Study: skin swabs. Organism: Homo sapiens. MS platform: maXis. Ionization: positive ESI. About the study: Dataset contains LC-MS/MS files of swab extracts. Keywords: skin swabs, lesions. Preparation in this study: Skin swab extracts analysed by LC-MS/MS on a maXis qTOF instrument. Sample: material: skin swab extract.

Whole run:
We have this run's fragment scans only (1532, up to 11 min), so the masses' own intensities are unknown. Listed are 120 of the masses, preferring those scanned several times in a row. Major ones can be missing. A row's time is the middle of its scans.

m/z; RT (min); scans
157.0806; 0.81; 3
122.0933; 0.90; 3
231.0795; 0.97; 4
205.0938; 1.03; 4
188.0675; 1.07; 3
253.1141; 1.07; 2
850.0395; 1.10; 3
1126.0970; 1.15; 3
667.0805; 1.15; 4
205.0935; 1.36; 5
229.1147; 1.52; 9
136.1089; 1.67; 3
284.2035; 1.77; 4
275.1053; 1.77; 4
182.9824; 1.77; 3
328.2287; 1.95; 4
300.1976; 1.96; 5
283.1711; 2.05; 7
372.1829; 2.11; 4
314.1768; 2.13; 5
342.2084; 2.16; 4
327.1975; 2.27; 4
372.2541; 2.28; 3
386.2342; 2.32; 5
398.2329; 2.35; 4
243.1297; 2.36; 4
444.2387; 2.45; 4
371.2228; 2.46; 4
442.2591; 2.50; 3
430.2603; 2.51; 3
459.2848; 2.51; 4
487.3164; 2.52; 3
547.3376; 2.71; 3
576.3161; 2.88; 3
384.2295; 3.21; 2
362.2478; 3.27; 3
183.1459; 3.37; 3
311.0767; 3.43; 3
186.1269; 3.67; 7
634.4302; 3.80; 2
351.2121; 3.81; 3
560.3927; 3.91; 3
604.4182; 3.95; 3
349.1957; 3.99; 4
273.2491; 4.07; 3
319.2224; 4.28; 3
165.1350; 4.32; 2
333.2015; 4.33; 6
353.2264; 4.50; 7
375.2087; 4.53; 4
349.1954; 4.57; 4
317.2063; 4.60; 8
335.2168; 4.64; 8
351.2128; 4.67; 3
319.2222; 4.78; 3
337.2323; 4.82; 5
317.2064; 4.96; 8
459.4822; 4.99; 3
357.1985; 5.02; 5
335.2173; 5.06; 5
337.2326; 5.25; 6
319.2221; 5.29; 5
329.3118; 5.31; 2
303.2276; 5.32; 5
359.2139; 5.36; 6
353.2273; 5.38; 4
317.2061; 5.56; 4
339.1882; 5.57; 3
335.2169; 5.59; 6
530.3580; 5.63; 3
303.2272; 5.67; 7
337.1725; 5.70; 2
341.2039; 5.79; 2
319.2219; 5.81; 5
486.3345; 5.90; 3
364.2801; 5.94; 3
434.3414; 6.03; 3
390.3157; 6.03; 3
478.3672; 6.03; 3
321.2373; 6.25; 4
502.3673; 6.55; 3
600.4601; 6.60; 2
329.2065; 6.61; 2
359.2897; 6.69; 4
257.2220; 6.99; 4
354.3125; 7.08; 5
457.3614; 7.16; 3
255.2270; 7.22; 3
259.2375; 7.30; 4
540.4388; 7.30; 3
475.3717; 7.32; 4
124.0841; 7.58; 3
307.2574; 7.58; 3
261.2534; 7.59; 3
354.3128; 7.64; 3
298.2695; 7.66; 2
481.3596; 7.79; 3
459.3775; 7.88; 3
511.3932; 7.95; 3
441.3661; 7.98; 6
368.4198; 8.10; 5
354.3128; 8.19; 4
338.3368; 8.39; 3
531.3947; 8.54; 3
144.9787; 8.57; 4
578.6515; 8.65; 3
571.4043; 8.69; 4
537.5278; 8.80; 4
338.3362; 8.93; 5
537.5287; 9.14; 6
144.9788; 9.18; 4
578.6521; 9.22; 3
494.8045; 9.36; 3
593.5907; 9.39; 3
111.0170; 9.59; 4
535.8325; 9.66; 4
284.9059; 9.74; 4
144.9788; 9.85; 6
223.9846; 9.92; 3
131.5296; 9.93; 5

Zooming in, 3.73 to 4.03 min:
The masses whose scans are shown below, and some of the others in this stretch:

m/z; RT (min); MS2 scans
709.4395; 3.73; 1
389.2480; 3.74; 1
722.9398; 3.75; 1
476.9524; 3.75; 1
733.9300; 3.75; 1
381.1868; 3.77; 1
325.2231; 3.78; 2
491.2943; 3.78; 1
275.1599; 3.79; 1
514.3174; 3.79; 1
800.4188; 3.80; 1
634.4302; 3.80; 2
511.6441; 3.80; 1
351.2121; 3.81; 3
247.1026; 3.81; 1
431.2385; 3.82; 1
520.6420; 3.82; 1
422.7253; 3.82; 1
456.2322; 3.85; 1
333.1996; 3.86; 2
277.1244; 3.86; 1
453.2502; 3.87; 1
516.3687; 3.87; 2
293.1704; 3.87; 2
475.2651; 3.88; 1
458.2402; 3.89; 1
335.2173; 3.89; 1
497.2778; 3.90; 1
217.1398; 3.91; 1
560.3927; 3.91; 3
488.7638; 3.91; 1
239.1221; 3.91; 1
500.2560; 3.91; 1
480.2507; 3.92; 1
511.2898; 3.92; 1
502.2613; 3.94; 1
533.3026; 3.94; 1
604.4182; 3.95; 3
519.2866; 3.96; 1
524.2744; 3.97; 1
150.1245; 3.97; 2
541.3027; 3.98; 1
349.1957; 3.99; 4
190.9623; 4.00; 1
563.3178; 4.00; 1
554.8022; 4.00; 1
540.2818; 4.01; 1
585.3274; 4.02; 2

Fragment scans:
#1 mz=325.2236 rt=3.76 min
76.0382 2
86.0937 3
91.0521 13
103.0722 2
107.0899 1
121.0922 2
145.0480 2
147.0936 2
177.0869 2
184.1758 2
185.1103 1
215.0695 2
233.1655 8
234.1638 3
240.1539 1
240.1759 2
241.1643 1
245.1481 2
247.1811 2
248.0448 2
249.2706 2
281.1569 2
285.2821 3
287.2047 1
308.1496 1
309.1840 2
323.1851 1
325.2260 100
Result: Tentative composition C21H29N2O+. A better scan would help confirm this.

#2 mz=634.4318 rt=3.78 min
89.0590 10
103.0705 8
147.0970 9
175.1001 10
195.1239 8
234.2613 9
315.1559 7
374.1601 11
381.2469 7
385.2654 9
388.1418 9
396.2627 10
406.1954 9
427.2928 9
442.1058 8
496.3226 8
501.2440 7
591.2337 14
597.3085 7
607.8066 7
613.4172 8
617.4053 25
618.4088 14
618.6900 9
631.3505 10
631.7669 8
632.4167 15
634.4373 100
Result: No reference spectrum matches. Formula: undetermined. Mass differences fit NH3 to 617.4053. Low-mass fragments fit 89.0590 C4H9O2+.

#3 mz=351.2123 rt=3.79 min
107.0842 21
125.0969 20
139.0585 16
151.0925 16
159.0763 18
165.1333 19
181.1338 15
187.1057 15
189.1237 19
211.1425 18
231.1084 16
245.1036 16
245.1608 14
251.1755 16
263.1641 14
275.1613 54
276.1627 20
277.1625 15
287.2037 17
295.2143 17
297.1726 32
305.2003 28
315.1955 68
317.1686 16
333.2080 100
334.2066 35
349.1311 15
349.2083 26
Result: Tentative composition C20H31O5+. A better scan would help confirm this. Some main peaks are unassigned, so the spectrum may be mixed.

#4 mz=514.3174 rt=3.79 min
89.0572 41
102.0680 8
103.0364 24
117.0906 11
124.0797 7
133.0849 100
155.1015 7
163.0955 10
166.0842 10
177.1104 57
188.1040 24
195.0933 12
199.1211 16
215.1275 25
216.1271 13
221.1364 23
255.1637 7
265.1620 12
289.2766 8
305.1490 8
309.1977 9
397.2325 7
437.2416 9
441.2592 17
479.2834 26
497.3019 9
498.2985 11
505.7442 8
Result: Tentative composition C23H48NO11+. A better scan would help confirm this.
Chance of each structure: C#CCOCCOCCOCCOCCOCCOCCOCCOCCOCCOCCO as [M+NH4]+ (15%); CC(C)(C)OC(=O)NCCOCCOCCOCCOCCOCCOCCOCCOCCO as [M+H]+ (3%); none of these (82%)
Peak formulas, by exact mass: 117.0906 = C6H13O2+; 133.0849 = C6H13O3+; 163.0955 = C7H15O4+; 166.0842 = C9H12NO2+; 177.1104 = C8H17O4+; 215.1275 = C11H19O4+; 221.1364 = C10H21O5+; 265.1620 = C12H25O6+; 437.2416 = C20H37O10+; 479.2834 = C23H43O10+ (H2O + NH3 lost)

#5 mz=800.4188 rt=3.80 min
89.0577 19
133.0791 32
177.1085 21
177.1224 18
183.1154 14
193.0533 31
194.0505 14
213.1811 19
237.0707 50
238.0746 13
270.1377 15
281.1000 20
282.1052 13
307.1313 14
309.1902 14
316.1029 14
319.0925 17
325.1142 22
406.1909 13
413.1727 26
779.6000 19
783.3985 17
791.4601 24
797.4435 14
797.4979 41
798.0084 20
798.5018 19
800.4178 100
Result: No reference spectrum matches. Formula: undetermined. Mass differences fit NH3 to 783.3985. Low-mass fragments fit 89.0577 C4H9O2+.

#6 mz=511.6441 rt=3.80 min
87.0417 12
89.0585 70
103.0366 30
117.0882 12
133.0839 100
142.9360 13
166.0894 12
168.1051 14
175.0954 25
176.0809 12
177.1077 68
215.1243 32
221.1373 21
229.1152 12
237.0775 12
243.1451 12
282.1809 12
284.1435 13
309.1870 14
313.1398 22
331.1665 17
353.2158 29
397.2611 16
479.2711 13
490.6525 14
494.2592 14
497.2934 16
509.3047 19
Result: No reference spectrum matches. Formula: undetermined. Low-mass fragments fit 89.0585 C4H9O2+.

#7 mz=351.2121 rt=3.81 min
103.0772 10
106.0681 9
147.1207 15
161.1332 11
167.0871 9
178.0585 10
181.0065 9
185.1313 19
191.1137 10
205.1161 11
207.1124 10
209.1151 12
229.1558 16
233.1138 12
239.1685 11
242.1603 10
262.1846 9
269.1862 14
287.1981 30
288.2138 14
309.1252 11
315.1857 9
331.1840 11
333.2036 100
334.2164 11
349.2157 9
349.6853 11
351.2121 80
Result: The ion is C20H31O5+. A better scan would help confirm this.
Peak formulas, by exact mass: 161.1332 = C12H17+; 167.0871 = C13H11+; 185.1313 = C14H17+; 209.1151 = C12H17O3+; 229.1558 = C16H21O+; 287.1981 = C19H27O2+ (CH2O2 + H2O lost); 333.2036 = C20H29O4+ (H2O lost); 351.2121 = precursor

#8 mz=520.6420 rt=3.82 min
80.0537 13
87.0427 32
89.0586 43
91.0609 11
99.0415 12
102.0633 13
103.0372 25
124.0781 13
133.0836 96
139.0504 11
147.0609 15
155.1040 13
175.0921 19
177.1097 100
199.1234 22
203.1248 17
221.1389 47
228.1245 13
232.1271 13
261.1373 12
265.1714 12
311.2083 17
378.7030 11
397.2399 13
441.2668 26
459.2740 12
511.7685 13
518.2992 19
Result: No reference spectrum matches. Formula: undetermined. Low-mass fragments fit 103.0372 C4H7O3+, 89.0586 C4H9O2+, 87.0427 C4H7O2+.

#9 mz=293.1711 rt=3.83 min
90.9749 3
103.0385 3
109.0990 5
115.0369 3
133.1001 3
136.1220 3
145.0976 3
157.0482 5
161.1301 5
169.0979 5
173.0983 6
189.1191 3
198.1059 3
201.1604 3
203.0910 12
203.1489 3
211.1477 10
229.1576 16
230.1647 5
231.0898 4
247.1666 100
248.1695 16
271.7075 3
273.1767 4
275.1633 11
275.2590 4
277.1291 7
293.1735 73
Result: Ion C17H25O4+, likely [M+H]+ of C17H24O4; structure open. A better scan would help confirm this.
Peak formulas, by exact mass: 157.0482 = C7H9O4+; 211.1477 = C16H19+; 229.1576 = C16H21O+ (CH2O2 + H2O lost); 247.1666 = C16H23O2+ (CH2O2 lost); 275.1633 = C17H23O3+ (H2O lost); 293.1735 = precursor

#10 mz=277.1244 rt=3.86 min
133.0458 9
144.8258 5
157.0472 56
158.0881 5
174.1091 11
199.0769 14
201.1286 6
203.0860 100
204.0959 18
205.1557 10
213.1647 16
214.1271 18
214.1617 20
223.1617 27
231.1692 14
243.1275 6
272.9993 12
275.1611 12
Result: Tentative composition C12H21O7+. A better scan would help confirm this. Some main peaks are unassigned, so the spectrum may be mixed.

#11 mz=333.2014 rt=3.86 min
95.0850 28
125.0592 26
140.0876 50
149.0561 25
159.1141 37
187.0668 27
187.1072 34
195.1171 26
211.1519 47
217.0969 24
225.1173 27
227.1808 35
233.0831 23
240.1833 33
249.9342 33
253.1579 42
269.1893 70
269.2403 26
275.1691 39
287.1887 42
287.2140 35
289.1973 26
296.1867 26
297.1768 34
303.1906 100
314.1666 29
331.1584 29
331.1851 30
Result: Tentative composition C20H29O4+. A better scan would help confirm this. Some main peaks are unassigned, so the spectrum may be mixed.

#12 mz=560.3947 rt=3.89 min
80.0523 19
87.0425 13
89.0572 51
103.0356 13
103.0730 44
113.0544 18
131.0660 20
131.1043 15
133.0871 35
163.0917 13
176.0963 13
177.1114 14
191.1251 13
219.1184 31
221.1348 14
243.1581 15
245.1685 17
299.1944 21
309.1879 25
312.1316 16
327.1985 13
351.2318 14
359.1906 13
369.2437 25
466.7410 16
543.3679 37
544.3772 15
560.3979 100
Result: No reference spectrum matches. Formula: undetermined. Mass differences fit NH3 to 543.3679. Low-mass fragments fit 87.0425 C4H7O2+.

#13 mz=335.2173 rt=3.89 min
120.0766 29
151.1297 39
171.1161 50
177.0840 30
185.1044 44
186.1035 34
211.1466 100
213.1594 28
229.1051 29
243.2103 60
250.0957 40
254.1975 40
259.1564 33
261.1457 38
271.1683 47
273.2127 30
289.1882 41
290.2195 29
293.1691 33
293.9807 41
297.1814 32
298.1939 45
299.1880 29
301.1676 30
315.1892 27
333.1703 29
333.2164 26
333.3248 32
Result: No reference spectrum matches. Formula: undetermined. Mass differences fit C3H6 to 293.1691.

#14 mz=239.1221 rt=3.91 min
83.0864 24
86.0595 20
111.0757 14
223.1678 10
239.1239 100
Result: Tentative composition C11H20NaO4+. This ion alone may not settle the call.

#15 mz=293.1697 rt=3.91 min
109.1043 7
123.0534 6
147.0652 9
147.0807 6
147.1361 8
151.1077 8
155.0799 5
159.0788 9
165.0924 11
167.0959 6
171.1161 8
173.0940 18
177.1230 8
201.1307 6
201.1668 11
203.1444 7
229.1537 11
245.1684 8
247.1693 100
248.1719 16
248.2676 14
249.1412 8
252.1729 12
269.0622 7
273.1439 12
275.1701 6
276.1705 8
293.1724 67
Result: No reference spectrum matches. Formula: undetermined. Mass differences fit CH2O2 + H2O to 229.1537. Low-mass fragments fit 147.1361 C8H19O2+.

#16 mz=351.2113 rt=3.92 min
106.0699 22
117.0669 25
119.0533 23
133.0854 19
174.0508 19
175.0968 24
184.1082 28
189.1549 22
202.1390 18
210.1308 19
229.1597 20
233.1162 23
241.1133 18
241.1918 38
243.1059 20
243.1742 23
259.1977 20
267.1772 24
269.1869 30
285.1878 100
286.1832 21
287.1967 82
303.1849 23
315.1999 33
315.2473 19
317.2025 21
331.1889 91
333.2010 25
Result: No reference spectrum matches. Formula: undetermined. Mass differences fit H2O to 333.2010, CH2O2 + H2O to 287.1967.

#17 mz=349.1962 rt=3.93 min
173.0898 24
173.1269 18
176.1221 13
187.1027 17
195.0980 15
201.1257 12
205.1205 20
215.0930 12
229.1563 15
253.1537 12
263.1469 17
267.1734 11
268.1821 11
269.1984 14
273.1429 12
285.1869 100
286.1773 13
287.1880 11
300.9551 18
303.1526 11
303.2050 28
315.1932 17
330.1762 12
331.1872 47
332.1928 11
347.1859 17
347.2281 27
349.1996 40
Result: Tentative composition C20H29O5+. A better scan would help confirm this.

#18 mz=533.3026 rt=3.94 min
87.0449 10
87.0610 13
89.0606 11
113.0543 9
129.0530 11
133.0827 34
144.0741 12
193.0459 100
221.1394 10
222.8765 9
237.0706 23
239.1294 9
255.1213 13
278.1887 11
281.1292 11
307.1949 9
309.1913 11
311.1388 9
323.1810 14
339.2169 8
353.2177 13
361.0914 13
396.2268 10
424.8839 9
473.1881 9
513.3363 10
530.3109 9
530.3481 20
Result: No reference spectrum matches. Formula: undetermined. Low-mass fragments fit 89.0606 C4H9O2+, 87.0449 C4H7O2+.

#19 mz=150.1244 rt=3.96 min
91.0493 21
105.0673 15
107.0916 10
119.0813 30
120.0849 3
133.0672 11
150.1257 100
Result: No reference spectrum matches. Tentative formulas, best first: C5H16N3O2+ 0.10. Mass differences fit CH5N to 119.0813, C2H7N to 105.0673.

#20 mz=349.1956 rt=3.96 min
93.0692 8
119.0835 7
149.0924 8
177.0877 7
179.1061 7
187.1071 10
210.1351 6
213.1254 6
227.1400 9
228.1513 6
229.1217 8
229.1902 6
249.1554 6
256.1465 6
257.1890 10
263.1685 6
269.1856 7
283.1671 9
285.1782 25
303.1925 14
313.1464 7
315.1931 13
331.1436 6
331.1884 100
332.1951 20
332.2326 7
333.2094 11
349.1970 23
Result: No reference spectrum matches. Tentative formulas, best first: C15H29N2O7+ 0.69. If right, neutral C15H28N2O7, [M+H]+. Under C15H29N2O7+: assigned product ions: 331.1884 C15H27N2O6+, 303.1925 C14H27N2O5+, 285.1782 C14H25N2O4+, 283.1671 C14H23N2O4+, 269.1856 C14H25N2O3+, 229.1902 C12H25N2O2+, 227.1400 C11H19N2O3+, 213.1254 C10H17N2O3+, 210.1351 C8H20NO5+, 187.1071 C8H15N2O3+, 179.1061 C11H15O2+, 177.0877 C6H13N2O4+, 149.0924 C5H13N2O3+, 119.0835 C9H11+, 93.0692 C7H9+. Mass differences fit CH2O2 to 303.1925, CH2O2 + H2O to 285.1782.

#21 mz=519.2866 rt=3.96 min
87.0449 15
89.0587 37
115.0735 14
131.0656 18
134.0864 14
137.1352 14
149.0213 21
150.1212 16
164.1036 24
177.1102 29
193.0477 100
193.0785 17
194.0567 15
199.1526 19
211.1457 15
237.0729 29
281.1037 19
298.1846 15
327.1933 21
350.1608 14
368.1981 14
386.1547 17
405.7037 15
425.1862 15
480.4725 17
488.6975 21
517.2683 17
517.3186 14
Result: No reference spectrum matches. Formula: undetermined. Low-mass fragments fit 89.0587 C4H9O2+, 87.0449 C4H7O2+.

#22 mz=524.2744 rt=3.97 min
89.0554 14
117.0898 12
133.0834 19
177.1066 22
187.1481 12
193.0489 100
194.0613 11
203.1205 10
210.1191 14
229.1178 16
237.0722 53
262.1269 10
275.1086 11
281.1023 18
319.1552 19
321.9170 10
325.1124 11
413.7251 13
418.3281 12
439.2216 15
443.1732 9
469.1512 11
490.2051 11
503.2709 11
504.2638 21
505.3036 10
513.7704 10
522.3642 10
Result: Tentative composition C20H46NO12S+. This spectrum alone may not be enough to confirm it.
Peak formulas, by exact mass: 117.0898 = C6H13O2+; 187.1481 = C14H19+; 193.0489 = C10H9O4+

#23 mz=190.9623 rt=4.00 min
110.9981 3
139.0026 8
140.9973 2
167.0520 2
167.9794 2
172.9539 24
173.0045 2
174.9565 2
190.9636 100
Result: Reads as inorganic or metal-containing ion.

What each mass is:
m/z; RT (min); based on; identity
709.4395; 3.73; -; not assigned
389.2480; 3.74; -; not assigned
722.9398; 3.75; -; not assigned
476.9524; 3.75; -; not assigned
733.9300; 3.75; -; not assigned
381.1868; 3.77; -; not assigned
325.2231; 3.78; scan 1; tentatively C21H29N2O+
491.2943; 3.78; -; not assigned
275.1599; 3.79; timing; probably [M+H-H2O]+ of the molecule that gives 293.1704 (C17H24O4)
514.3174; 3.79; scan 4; tentatively C23H48NO11+
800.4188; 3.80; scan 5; not assigned
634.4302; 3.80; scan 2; not assigned
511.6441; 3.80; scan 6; not assigned
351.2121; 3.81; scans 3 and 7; tentatively C20H31O5+ (the spectrum may be mixed)
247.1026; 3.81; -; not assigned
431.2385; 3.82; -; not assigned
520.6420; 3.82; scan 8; not assigned
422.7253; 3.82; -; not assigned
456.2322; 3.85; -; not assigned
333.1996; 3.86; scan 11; tentatively C20H29O4+ (the spectrum may be mixed)
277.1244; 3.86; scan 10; tentatively C12H21O7+ (the spectrum may be mixed)
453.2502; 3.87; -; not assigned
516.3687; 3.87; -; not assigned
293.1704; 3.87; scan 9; probably C17H24O4 [M+H]+
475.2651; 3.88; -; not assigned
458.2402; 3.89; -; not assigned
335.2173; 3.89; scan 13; not assigned
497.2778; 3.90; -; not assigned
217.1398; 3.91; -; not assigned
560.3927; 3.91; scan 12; not assigned
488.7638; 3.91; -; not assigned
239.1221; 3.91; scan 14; tentatively C11H20NaO4+
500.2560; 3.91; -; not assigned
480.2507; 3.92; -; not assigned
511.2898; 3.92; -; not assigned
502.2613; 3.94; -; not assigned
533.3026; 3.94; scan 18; not assigned
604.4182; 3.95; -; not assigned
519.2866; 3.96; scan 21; not assigned
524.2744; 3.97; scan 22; tentatively C20H46NO12S+
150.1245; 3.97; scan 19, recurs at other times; not assigned (perhaps background, or a peak's tail)
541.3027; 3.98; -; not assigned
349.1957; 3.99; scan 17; tentatively C20H29O5+
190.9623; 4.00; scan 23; probably an inorganic or metal-containing ion
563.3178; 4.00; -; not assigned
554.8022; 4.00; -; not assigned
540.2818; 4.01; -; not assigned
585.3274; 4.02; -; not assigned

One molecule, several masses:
- At 3.87 min, 2 masses probably come from one molecule, C17H24O4: 293.1704 [M+H]+ and 275.1599 [M+H-H2O]+.